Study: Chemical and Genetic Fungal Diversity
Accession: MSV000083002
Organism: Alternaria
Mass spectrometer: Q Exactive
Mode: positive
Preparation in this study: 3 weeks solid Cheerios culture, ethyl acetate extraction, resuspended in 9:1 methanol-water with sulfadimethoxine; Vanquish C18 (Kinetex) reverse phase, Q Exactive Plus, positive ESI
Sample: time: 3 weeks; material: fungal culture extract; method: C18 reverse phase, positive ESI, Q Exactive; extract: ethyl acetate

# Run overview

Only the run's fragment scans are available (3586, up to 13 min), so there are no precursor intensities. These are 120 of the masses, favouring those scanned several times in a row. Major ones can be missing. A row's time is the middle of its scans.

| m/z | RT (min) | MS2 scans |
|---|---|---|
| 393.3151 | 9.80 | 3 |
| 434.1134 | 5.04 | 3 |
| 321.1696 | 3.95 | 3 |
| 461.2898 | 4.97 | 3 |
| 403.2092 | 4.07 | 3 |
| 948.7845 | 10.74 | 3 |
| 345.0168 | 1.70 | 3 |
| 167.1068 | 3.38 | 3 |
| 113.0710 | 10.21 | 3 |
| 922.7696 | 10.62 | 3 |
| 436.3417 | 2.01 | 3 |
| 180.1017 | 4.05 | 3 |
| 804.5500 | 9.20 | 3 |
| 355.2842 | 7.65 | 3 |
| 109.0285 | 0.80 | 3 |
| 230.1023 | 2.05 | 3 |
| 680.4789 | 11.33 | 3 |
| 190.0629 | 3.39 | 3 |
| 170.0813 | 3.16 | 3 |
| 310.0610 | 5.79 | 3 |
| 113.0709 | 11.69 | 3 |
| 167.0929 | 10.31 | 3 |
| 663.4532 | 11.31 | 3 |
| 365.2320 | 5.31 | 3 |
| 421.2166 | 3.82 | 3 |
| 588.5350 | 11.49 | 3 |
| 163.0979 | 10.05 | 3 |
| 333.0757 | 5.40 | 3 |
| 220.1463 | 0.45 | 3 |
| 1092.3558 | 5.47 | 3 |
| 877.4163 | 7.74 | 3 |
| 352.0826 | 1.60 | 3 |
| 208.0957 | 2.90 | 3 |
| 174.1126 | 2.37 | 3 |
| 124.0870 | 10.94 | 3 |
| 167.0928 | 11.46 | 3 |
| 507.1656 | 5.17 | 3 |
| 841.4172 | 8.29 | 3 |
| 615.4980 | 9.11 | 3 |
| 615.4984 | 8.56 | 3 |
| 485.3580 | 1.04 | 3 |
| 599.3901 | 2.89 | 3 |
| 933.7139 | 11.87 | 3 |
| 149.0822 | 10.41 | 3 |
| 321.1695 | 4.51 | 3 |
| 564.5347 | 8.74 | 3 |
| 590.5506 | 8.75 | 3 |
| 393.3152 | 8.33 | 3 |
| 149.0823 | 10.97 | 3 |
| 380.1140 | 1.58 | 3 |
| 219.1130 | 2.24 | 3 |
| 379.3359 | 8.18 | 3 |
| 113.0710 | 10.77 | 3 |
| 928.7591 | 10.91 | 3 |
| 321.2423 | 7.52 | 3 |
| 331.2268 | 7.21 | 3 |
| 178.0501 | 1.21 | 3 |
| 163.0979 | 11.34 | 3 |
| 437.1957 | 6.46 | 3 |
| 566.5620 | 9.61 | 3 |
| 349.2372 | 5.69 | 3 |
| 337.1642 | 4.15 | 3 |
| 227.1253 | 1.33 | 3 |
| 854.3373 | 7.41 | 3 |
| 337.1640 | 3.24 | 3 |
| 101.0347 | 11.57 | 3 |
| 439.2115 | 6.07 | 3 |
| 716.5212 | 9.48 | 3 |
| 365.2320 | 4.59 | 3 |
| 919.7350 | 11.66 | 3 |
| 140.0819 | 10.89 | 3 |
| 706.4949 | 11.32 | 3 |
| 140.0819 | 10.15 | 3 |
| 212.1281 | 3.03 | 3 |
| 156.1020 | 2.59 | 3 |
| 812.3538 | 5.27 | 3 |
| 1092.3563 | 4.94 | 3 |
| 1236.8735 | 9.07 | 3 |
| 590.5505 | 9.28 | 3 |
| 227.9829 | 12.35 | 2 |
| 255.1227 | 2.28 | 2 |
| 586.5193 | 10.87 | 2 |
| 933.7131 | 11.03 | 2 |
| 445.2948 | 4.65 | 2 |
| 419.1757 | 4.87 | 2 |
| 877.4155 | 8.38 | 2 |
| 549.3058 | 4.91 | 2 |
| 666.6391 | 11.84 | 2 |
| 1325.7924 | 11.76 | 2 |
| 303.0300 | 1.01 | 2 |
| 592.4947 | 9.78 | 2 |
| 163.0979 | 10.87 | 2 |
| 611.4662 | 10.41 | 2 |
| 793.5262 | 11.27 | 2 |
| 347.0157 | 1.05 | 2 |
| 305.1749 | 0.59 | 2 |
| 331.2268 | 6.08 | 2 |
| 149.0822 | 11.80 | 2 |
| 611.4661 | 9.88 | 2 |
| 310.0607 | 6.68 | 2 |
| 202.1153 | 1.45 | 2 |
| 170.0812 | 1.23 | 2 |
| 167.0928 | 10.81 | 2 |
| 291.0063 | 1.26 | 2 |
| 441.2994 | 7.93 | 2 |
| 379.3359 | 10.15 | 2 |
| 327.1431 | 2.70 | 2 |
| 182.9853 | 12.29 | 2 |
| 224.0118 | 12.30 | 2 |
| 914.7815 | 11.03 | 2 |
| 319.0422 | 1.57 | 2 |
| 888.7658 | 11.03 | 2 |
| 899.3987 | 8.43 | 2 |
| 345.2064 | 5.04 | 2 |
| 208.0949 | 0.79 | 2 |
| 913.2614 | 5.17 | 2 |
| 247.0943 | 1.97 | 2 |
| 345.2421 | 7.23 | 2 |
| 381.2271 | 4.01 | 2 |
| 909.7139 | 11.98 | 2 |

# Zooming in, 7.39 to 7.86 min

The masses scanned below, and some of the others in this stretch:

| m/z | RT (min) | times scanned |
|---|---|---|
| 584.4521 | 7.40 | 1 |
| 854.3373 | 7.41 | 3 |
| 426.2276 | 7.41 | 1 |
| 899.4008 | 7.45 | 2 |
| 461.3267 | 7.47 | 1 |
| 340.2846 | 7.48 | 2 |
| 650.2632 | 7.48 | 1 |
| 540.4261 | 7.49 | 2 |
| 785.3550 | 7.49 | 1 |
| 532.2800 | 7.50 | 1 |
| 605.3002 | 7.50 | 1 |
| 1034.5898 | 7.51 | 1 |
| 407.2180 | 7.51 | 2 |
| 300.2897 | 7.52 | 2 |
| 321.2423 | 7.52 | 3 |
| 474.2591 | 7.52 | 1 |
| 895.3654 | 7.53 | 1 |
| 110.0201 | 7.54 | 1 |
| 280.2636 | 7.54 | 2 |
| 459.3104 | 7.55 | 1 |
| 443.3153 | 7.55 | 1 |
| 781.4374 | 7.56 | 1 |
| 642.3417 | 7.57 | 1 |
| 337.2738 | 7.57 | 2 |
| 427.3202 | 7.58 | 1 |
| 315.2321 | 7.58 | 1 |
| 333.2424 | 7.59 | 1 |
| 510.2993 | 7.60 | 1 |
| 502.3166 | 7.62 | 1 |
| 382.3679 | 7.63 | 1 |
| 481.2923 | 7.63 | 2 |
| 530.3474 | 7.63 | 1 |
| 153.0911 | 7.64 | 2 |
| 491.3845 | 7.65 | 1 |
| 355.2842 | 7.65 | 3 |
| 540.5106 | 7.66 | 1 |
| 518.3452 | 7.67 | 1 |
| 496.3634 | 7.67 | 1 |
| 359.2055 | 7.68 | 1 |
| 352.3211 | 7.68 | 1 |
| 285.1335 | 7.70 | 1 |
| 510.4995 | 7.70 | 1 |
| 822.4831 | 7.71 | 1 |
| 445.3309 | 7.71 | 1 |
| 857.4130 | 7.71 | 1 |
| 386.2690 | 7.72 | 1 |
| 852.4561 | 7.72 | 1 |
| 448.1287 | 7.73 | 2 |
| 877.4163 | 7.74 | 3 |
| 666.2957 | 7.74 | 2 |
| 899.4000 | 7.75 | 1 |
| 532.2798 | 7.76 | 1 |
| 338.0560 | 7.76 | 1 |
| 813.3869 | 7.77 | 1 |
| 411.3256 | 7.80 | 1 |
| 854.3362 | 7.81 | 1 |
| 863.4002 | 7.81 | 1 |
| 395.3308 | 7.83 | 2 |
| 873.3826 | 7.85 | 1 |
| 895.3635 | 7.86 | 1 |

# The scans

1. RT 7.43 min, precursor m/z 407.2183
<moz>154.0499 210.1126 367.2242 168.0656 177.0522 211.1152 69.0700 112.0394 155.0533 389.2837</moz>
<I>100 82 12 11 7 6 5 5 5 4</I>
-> Small ions: 168.0656 C8H10NO3+, 154.0499 C7H8NO3+, 69.0700 C5H9+. No formula scored well. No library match.

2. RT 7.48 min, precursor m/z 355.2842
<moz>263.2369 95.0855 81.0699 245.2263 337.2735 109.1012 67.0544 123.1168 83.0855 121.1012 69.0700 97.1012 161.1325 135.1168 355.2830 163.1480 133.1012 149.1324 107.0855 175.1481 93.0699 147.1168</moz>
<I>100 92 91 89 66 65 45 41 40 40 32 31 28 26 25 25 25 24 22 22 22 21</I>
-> Likely formula C21H38O4 ([M+H]+, ion C21H39O4+).
Fragment ions: m/z 67.0544 C5H7+ | m/z 69.0700 C5H9+ | m/z 81.0699 C6H9+ | m/z 83.0855 C6H11+ | m/z 93.0699 C7H9+ | m/z 95.0855 C7H11+ | m/z 97.1012 C7H13+ | m/z 107.0855 C8H11+ | m/z 109.1012 C8H13+ | m/z 121.1012 C9H13+ | m/z 123.1168 C9H15+ | m/z 133.1012 C10H13+ | m/z 135.1168 C10H15+ | m/z 147.1168 C11H15+ | m/z 149.1324 C11H17+ | m/z 161.1325 C12H17+ | m/z 163.1480 C12H19+ loss of C9H20O4 | m/z 175.1481 C13H19+ | m/z 245.2263 C18H29+ | m/z 263.2369 C18H31O+ loss of C3H8O3 | m/z 337.2735 C21H37O3+ loss of H2O | m/z 355.2830 C21H39O4+ precursor

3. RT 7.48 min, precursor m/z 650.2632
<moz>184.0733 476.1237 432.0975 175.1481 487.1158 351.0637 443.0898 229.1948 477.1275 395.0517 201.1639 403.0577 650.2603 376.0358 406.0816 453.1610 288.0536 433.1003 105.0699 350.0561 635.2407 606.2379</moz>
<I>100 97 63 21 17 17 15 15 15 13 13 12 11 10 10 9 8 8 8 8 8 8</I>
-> Small ions: 105.0699 C8H9+. No formula scored well. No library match.

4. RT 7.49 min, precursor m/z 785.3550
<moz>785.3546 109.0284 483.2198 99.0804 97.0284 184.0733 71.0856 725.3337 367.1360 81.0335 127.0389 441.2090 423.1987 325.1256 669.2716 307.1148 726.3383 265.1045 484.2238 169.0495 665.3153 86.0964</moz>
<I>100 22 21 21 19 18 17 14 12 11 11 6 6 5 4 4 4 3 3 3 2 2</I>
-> Losses from the precursor: C2H4O2 to 725.3337. Small ions: 169.0495 C8H9O4+, 127.0389 C6H7O3+, 109.0284 C6H5O2+, 99.0804 C6H11O+, 97.0284 C5H5O2+, 86.0964 C5H12N+, 81.0335 C5H5O+, 71.0856 C5H11+. No formula scored well. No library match.

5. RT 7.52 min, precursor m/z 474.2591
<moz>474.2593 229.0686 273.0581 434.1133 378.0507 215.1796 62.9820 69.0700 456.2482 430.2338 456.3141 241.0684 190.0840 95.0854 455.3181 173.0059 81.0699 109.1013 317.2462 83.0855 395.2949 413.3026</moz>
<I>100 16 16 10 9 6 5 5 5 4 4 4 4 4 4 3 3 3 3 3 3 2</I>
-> Ion formula probably C21H42NNaO7P+. This spectrum alone may not be enough to confirm it.

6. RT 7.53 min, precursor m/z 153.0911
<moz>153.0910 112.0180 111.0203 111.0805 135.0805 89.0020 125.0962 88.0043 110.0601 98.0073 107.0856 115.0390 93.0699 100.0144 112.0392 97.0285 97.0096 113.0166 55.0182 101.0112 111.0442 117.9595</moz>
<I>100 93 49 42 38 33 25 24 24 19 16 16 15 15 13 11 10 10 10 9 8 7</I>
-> Composition C9H13O2+; not identified further. Some main peaks are unassigned, so the spectrum may be mixed.

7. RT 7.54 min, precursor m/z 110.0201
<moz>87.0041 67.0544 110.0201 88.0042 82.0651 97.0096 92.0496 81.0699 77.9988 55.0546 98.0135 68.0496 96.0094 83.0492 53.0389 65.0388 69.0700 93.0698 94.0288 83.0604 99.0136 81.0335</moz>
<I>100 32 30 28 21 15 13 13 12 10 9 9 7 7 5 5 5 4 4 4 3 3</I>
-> Reads as inorganic or metal-containing ion. This scan alone may not settle the call.

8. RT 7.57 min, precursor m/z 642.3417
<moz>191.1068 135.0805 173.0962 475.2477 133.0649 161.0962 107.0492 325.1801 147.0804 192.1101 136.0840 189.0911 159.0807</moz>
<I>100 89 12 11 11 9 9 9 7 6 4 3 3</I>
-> Likely CC(C)(c1ccc(OCC(O)COc2ccc(C(C)(C)c3ccc(OCC4CO4)cc3)cc2)cc1)c1ccc(OCC2CO2)cc1 (C39H44O7, [M+NH4]+). Class: Benzene and substituted derivatives.
Ranked candidates for C39H44O7 [M+NH4]+: 70% CC(C)(c1ccc(OCC(O)COc2ccc(C(C)(C)c3ccc(OCC4CO4)cc3)cc2)cc1)c1ccc(OCC2CO2)cc1 | 30% not listed
Fragment ions: m/z 107.0492 C7H7O+ | m/z 133.0649 C9H9O+ | m/z 135.0805 C9H11O+ | m/z 147.0804 C10H11O+ | m/z 161.0962 C11H13O+ | m/z 173.0962 C12H13O+ | m/z 191.1068 C12H15O2+ | m/z 325.1801 C21H25O3+ | m/z 475.2477 C30H35O5+ loss of C9H13NO2

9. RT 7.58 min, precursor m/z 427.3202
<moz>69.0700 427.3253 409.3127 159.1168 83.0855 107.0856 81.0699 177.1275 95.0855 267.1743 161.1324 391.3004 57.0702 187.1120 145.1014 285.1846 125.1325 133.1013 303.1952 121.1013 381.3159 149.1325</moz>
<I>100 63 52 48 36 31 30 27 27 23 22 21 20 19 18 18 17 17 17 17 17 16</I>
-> Losses from the precursor: 2 H2O to 391.3004, CH2O2 to 381.3159. Small ions: 161.1324 C12H17+, 159.1168 C12H15+, 149.1325 C11H17+, 145.1014 C11H13+, 133.1013 C10H13+, 125.1325 C9H17+, 121.1013 C9H13+, 107.0856 C8H11+, 95.0855 C7H11+, 83.0855 C6H11+, 81.0699 C6H9+, 69.0700 C5H9+, 57.0702 C4H9+. No formula scored well. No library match.

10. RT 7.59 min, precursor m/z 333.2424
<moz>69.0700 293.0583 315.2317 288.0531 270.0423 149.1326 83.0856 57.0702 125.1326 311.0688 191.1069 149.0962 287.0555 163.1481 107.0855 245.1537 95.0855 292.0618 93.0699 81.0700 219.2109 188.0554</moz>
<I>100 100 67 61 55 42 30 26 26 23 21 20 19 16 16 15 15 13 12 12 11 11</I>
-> Likely formula C21H32O3 ([M+H]+, ion C21H33O3+).
Ranked candidates for C21H32O3 [M+H]+: 27% Demethylincisterol A3, CC(C)C(C)C=CC(C)C1CCC2C3=CC(=O)OC3(O)CCC21C | 7% Camphosterol A, CC(C=CC(C)C1CCC2C3=CC(=O)OC3CCC21C)C(C)CO | 4% Fusariumin C, CCC(C)C(C)C=CC(C)C1CCC2=C(C(=O)O)C(=O)CCC21C | 3% Fusosteride A, CC(C)C(C)C=CC(C)C1CCC2=C(CC(=O)O)C(=O)CCC21C | 59% not listed
Fragment ions: m/z 57.0702 C4H9+ | m/z 69.0700 C5H9+ | m/z 81.0700 C6H9+ | m/z 83.0856 C6H11+ | m/z 93.0699 C7H9+ | m/z 95.0855 C7H11+ | m/z 107.0855 C8H11+ | m/z 125.1326 C9H17+ | m/z 149.0962 C10H13O+ loss of C11H20O2 | m/z 149.1326 C11H17+ loss of C10H16O3 | m/z 163.1481 C12H19+ loss of C9H14O3 | m/z 191.1069 C12H15O2+ loss of C9H18O | m/z 219.2109 C16H27+ loss of C5H6O3 | m/z 245.1537 C16H21O2+ loss of C5H12O | m/z 315.2317 C21H31O2+ loss of H2O

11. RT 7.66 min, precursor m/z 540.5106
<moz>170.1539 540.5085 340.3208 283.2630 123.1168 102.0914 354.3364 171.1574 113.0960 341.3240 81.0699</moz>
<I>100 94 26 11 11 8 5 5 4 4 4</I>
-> Ion formula probably C32H66N3O3+.
Fragment ions: m/z 102.0914 C5H12NO+ | m/z 113.0960 C7H13O+ | m/z 123.1168 C9H15+ | m/z 170.1539 C10H20NO+ | m/z 283.2630 C18H35O2+ | m/z 340.3208 C21H42NO2+ | m/z 354.3364 C22H44NO2+ loss of C10H22N2O | m/z 540.5085 C32H66N3O3+ precursor

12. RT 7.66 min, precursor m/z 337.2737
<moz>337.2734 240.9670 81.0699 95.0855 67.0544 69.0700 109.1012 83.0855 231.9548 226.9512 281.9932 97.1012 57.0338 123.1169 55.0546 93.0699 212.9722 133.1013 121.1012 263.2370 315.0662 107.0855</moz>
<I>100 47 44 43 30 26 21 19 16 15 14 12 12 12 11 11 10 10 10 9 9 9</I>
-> Composition C21H37O3+; not identified further.
Fragment ions: m/z 55.0546 C4H7+ | m/z 57.0338 C3H5O+ | m/z 67.0544 C5H7+ | m/z 69.0700 C5H9+ | m/z 81.0699 C6H9+ | m/z 83.0855 C6H11+ | m/z 93.0699 C7H9+ | m/z 95.0855 C7H11+ | m/z 97.1012 C7H13+ | m/z 107.0855 C8H11+ | m/z 109.1012 C8H13+ | m/z 121.1012 C9H13+ | m/z 123.1169 C9H15+ | m/z 133.1013 C10H13+ | m/z 263.2370 C18H31O+ loss of C3H6O2 | m/z 337.2734 C21H37O3+ precursor

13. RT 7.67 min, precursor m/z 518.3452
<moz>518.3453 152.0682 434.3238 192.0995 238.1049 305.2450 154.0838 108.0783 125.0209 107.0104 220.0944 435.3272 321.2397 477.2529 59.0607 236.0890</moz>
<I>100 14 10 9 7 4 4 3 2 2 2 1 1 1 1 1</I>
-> Likely formula C28H49NO6 ([M+Na]+, ion C28H49NNaO6+).
Fragment ions: m/z 107.0104 C4H4NaO2+ | m/z 108.0783 C5H11NNa+ | m/z 125.0209 C4H6NaO3+ | m/z 152.0682 C6H11NNaO2+ | m/z 154.0838 C6H13NNaO2+ | m/z 192.0995 C9H15NNaO2+ | m/z 220.0944 C10H15NNaO3+ | m/z 238.1049 C10H17NNaO4+ | m/z 305.2450 C18H34NaO2+ | m/z 321.2397 C18H34NaO3+ loss of C10H15NO3 | m/z 434.3238 C24H45NNaO4+ loss of C4H4O2 | m/z 518.3453 C28H49NNaO6+ precursor

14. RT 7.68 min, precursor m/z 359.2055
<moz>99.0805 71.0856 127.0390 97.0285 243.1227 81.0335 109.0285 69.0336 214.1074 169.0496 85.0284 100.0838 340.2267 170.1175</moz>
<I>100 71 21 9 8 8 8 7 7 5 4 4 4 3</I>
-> Composition C18H31O7+; not identified further. This scan alone may not settle the call.
Fragment ions: m/z 69.0336 C4H5O+ | m/z 71.0856 C5H11+ | m/z 81.0335 C5H5O+ | m/z 97.0285 C5H5O2+ | m/z 99.0805 C6H11O+ | m/z 109.0285 C6H5O2+ | m/z 127.0390 C6H7O3+ | m/z 169.0496 C8H9O4+ loss of C10H22O3 | m/z 243.1227 C12H19O5+ loss of C6H12O2

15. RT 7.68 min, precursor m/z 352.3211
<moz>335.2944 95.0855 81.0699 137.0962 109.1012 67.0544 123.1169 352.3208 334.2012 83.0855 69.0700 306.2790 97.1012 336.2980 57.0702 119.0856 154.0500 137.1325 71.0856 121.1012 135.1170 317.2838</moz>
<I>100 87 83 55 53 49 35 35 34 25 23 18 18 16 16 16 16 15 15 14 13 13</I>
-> Composition C22H42NO2+; not identified further.
Fragment ions: m/z 57.0702 C4H9+ | m/z 67.0544 C5H7+ | m/z 69.0700 C5H9+ | m/z 71.0856 C5H11+ | m/z 81.0699 C6H9+ | m/z 83.0855 C6H11+ | m/z 95.0855 C7H11+ | m/z 97.1012 C7H13+ | m/z 109.1012 C8H13+ | m/z 119.0856 C9H11+ | m/z 121.1012 C9H13+ | m/z 123.1169 C9H15+ | m/z 135.1170 C10H15+ | m/z 137.0962 C9H13O+ | m/z 137.1325 C10H17+ | m/z 306.2790 C20H36NO+ loss of C2H6O | m/z 317.2838 C22H37O+ loss of H2O + NH3 | m/z 335.2944 C22H39O2+ loss of NH3 | m/z 352.3208 C22H42NO2+ precursor

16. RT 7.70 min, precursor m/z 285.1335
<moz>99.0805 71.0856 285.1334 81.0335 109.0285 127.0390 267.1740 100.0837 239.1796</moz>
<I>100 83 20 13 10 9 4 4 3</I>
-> Ion formula probably C14H21O6+.
Ranked candidates for C14H20O6 [M+H]+: 13% CC(=O)OC1COC2C1OC1OC3(CCCCC3)OC12 | 87% not listed
Fragment ions: m/z 71.0856 C5H11+ | m/z 81.0335 C5H5O+ | m/z 99.0805 C6H11O+ loss of C8H10O5 | m/z 109.0285 C6H5O2+ loss of C8H16O4 | m/z 127.0390 C6H7O3+ loss of C8H14O3 | m/z 285.1334 C14H21O6+ precursor

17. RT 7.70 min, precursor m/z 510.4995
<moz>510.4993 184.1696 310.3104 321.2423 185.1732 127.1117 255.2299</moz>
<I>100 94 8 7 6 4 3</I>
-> Likely formula C31H63N3O2 ([M+H]+, ion C31H64N3O2+). Class: Fatty Acyls.
Ranked candidates for C31H63N3O2 [M+H]+: 20% CCCCCCCCCCCCCCCC(=O)NCCCCNCCCNC(=O)CCCCCCC (in silico) | 80% not listed
Fragment ions: m/z 127.1117 C8H15O+ | m/z 184.1696 C11H22NO+ | m/z 310.3104 C20H40NO+ | m/z 510.4993 C31H64N3O2+ precursor

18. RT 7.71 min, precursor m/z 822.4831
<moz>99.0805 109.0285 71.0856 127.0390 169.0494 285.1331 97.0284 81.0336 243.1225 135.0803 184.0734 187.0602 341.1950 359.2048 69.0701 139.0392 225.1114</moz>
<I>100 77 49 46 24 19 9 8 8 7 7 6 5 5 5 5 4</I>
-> Small ions: 139.0392 C7H7O3+, 135.0803 C9H11O+, 127.0390 C6H7O3+, 109.0285 C6H5O2+, 99.0805 C6H11O+, 97.0284 C5H5O2+, 81.0336 C5H5O+, 71.0856 C5H11+, 69.0701 C5H9+. No formula scored well. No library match.

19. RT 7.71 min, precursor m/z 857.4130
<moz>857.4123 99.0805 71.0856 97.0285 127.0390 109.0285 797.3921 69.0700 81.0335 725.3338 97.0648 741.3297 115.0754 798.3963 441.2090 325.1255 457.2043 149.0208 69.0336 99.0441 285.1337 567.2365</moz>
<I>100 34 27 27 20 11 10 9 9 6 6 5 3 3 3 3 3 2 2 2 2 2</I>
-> Losses from the precursor: C2H4O2 to 797.3921. Small ions: 127.0390 C6H7O3+, 115.0754 C6H11O2+, 109.0285 C6H5O2+, 99.0805 C6H11O+, 99.0441 C5H7O2+, 97.0648 C6H9O+, 97.0285 C5H5O2+, 81.0335 C5H5O+, 71.0856 C5H11+, 69.0700 C5H9+, 69.0336 C4H5O+. No formula scored well. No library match.

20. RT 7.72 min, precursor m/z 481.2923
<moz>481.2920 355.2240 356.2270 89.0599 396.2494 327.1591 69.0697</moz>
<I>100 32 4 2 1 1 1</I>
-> Likely formula C28H42O5 ([M+Na]+, ion C28H42NaO5+). Class: Prenol lipids.
Fragment ions: m/z 355.2240 C21H32NaO3+ loss of C7H10O2 | m/z 481.2920 C28H42NaO5+ precursor

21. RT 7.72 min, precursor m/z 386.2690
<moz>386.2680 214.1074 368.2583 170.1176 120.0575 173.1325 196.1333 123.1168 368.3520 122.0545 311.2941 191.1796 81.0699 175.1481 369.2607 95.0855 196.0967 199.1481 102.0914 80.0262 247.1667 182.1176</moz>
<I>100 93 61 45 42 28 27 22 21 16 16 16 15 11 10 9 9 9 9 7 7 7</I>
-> Likely formula C24H35NO3 ([M+H]+, ion C24H36NO3+).
Fragment ions: m/z 81.0699 C6H9+ | m/z 95.0855 C7H11+ | m/z 102.0914 C5H12NO+ | m/z 120.0575 C8H8O+• | m/z 123.1168 C9H15+ | m/z 170.1176 C9H16NO2+ | m/z 173.1325 C13H17+ | m/z 175.1481 C13H19+ | m/z 182.1176 C10H16NO2+ | m/z 191.1796 C14H23+ loss of C10H13NO3 | m/z 196.0967 C10H14NO3+ loss of C14H22 | m/z 196.1333 C11H18NO2+ loss of C13H18O | m/z 199.1481 C15H19+ loss of C9H17NO3 | m/z 368.2583 C24H34NO2+ loss of H2O | m/z 386.2680 C24H36NO3+ precursor

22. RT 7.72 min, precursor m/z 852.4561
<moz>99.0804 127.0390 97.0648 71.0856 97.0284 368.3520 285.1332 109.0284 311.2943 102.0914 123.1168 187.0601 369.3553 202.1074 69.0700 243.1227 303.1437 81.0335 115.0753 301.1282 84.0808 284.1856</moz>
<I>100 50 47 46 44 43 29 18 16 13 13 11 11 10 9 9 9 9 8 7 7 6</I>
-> Small ions: 127.0390 C6H7O3+, 123.1168 C9H15+, 115.0753 C6H11O2+, 109.0284 C6H5O2+, 102.0914 C5H12NO+, 99.0804 C6H11O+, 97.0648 C6H9O+, 97.0284 C5H5O2+, 84.0808 C5H10N+, 81.0335 C5H5O+, 71.0856 C5H11+, 69.0700 C5H9+. No formula scored well. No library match.

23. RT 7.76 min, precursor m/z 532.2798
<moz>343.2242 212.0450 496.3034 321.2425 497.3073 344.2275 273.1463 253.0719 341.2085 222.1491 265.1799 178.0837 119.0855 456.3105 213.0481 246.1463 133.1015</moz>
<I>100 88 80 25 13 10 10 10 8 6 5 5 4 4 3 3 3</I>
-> Ion formula probably C28H44ClNNaO5+.
Fragment ions: m/z 178.0837 C8H13NNaO2+ | m/z 212.0450 C8H12ClNNaO2+ | m/z 222.1491 C13H20NO2+ | m/z 265.1799 C16H25O3+ | m/z 273.1463 C15H22NaO3+ | m/z 321.2425 C20H33O3+ | m/z 343.2242 C20H32NaO3+ loss of C8H12ClNO2 | m/z 496.3034 C28H43NNaO5+ loss of HCl

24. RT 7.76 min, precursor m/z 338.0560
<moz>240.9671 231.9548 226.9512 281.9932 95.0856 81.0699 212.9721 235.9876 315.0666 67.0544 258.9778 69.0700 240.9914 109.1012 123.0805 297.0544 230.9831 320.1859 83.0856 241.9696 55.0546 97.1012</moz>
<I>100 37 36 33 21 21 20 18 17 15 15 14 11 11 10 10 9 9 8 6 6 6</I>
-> Reads as inorganic or metal-containing ion. This scan alone may not settle the call.

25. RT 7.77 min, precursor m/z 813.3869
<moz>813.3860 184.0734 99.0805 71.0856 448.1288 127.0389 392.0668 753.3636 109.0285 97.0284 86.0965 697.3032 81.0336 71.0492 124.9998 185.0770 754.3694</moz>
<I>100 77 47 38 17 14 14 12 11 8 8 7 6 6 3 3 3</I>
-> Small ions: 127.0389 C6H7O3+, 109.0285 C6H5O2+, 99.0805 C6H11O+, 97.0284 C5H5O2+, 86.0965 C5H12N+, 81.0336 C5H5O+, 71.0856 C5H11+, 71.0492 C4H7O+. No formula scored well. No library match.

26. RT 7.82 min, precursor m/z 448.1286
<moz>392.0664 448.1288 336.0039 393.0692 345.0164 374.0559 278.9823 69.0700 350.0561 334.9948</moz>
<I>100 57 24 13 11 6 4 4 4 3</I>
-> Reads as metal adduct ion.

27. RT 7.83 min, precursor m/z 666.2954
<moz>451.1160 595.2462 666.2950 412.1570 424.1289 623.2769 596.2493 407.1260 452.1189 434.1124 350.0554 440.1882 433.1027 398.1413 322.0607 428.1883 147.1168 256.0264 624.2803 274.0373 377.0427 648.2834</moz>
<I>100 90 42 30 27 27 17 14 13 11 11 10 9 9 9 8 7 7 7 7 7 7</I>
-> Small ions: 147.1168 C11H15+. No formula scored well. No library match.

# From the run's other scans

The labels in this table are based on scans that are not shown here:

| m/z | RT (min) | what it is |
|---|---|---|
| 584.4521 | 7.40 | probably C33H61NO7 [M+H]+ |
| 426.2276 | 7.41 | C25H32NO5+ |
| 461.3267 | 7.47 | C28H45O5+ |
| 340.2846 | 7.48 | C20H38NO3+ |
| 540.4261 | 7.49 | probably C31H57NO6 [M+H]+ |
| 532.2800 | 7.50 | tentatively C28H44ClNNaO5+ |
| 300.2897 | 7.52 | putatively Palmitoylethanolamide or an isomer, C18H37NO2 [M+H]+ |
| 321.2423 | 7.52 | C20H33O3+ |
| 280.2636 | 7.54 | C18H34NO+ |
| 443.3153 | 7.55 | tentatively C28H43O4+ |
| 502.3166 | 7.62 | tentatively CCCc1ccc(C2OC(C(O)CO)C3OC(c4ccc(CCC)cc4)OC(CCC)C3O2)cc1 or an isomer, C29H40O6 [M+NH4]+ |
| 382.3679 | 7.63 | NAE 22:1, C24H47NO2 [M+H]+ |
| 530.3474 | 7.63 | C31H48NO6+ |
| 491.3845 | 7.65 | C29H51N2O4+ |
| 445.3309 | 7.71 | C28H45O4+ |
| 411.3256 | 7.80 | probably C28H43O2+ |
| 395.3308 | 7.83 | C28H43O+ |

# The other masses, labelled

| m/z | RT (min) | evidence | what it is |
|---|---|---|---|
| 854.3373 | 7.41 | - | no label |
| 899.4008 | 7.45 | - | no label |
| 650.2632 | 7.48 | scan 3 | no label |
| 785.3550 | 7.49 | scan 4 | no label |
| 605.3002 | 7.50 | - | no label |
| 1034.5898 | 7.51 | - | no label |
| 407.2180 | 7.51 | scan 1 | no label |
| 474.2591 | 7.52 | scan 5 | tentatively C21H42NNaO7P+ |
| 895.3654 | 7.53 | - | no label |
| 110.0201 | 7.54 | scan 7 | probably an inorganic or metal-containing ion |
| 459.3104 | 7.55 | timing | probably [M+H]+ of the molecule that gives 481.2923 (C28H42O5) |
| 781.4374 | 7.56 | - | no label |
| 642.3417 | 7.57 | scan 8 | likely CC(C)(c1ccc(OCC(O)COc2ccc(C(C)(C)c3ccc(OCC4CO4)cc3)cc2)cc1)c1ccc(OCC2CO2)cc1, C39H44O7 [M+NH4]+, usually a lab contaminant |
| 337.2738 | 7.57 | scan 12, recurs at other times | C21H37O3+ (perhaps background, or a peak's tail) |
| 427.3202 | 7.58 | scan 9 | no label |
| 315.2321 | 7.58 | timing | probably [M+H-H2O]+ of the molecule that gives 333.2424 (C21H32O3) |
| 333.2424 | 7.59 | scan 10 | probably C21H32O3 [M+H]+ |
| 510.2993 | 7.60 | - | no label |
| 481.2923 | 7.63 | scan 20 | probably C28H42O5 [M+Na]+ |
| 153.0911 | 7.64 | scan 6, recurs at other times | probably C9H13O2+ (the spectrum may be mixed) (perhaps background, or a peak's tail) |
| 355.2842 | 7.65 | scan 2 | probably C21H38O4 [M+H]+ |
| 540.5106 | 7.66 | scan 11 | tentatively C32H66N3O3+ |
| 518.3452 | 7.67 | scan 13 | probably C28H49NO6 [M+Na]+ |
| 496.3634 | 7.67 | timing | probably [M+H]+ of the molecule that gives 518.3452 (C28H49NO6) |
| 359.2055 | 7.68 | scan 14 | probably C18H31O7+ |
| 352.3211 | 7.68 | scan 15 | C22H42NO2+ |
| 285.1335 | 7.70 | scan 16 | tentatively C14H21O6+ |
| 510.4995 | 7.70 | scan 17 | probably C31H63N3O2 [M+H]+ |
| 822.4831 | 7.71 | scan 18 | no label |
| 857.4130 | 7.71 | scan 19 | no label |
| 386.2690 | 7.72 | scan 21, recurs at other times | probably C24H35NO3 [M+H]+ (perhaps background, or a peak's tail) |
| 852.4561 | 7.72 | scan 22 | no label |
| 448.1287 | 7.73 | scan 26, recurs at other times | probably a metal adduct ion (perhaps background, or a peak's tail) |
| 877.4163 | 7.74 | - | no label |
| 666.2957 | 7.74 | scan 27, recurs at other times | no label (perhaps background, or a peak's tail) |
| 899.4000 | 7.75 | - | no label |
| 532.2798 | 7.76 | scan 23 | tentatively C28H44ClNNaO5+ |
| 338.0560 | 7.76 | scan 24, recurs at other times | probably an inorganic or metal-containing ion (perhaps background, or a peak's tail) |
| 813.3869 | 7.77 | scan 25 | no label |
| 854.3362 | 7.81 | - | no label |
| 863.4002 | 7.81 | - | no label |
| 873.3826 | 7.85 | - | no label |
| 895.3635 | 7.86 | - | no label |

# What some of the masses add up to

- At 7.59 min, 2 masses probably come from one molecule, C21H32O3: 333.2424 [M+H]+ and 315.2321 [M+H-H2O]+.
- At 7.63 min, 2 masses probably come from one molecule, C28H42O5: 481.2923 [M+Na]+ and 459.3104 [M+H]+.
- At 7.67 min, 2 masses probably come from one molecule, C28H49NO6: 518.3452 [M+Na]+ and 496.3634 [M+H]+.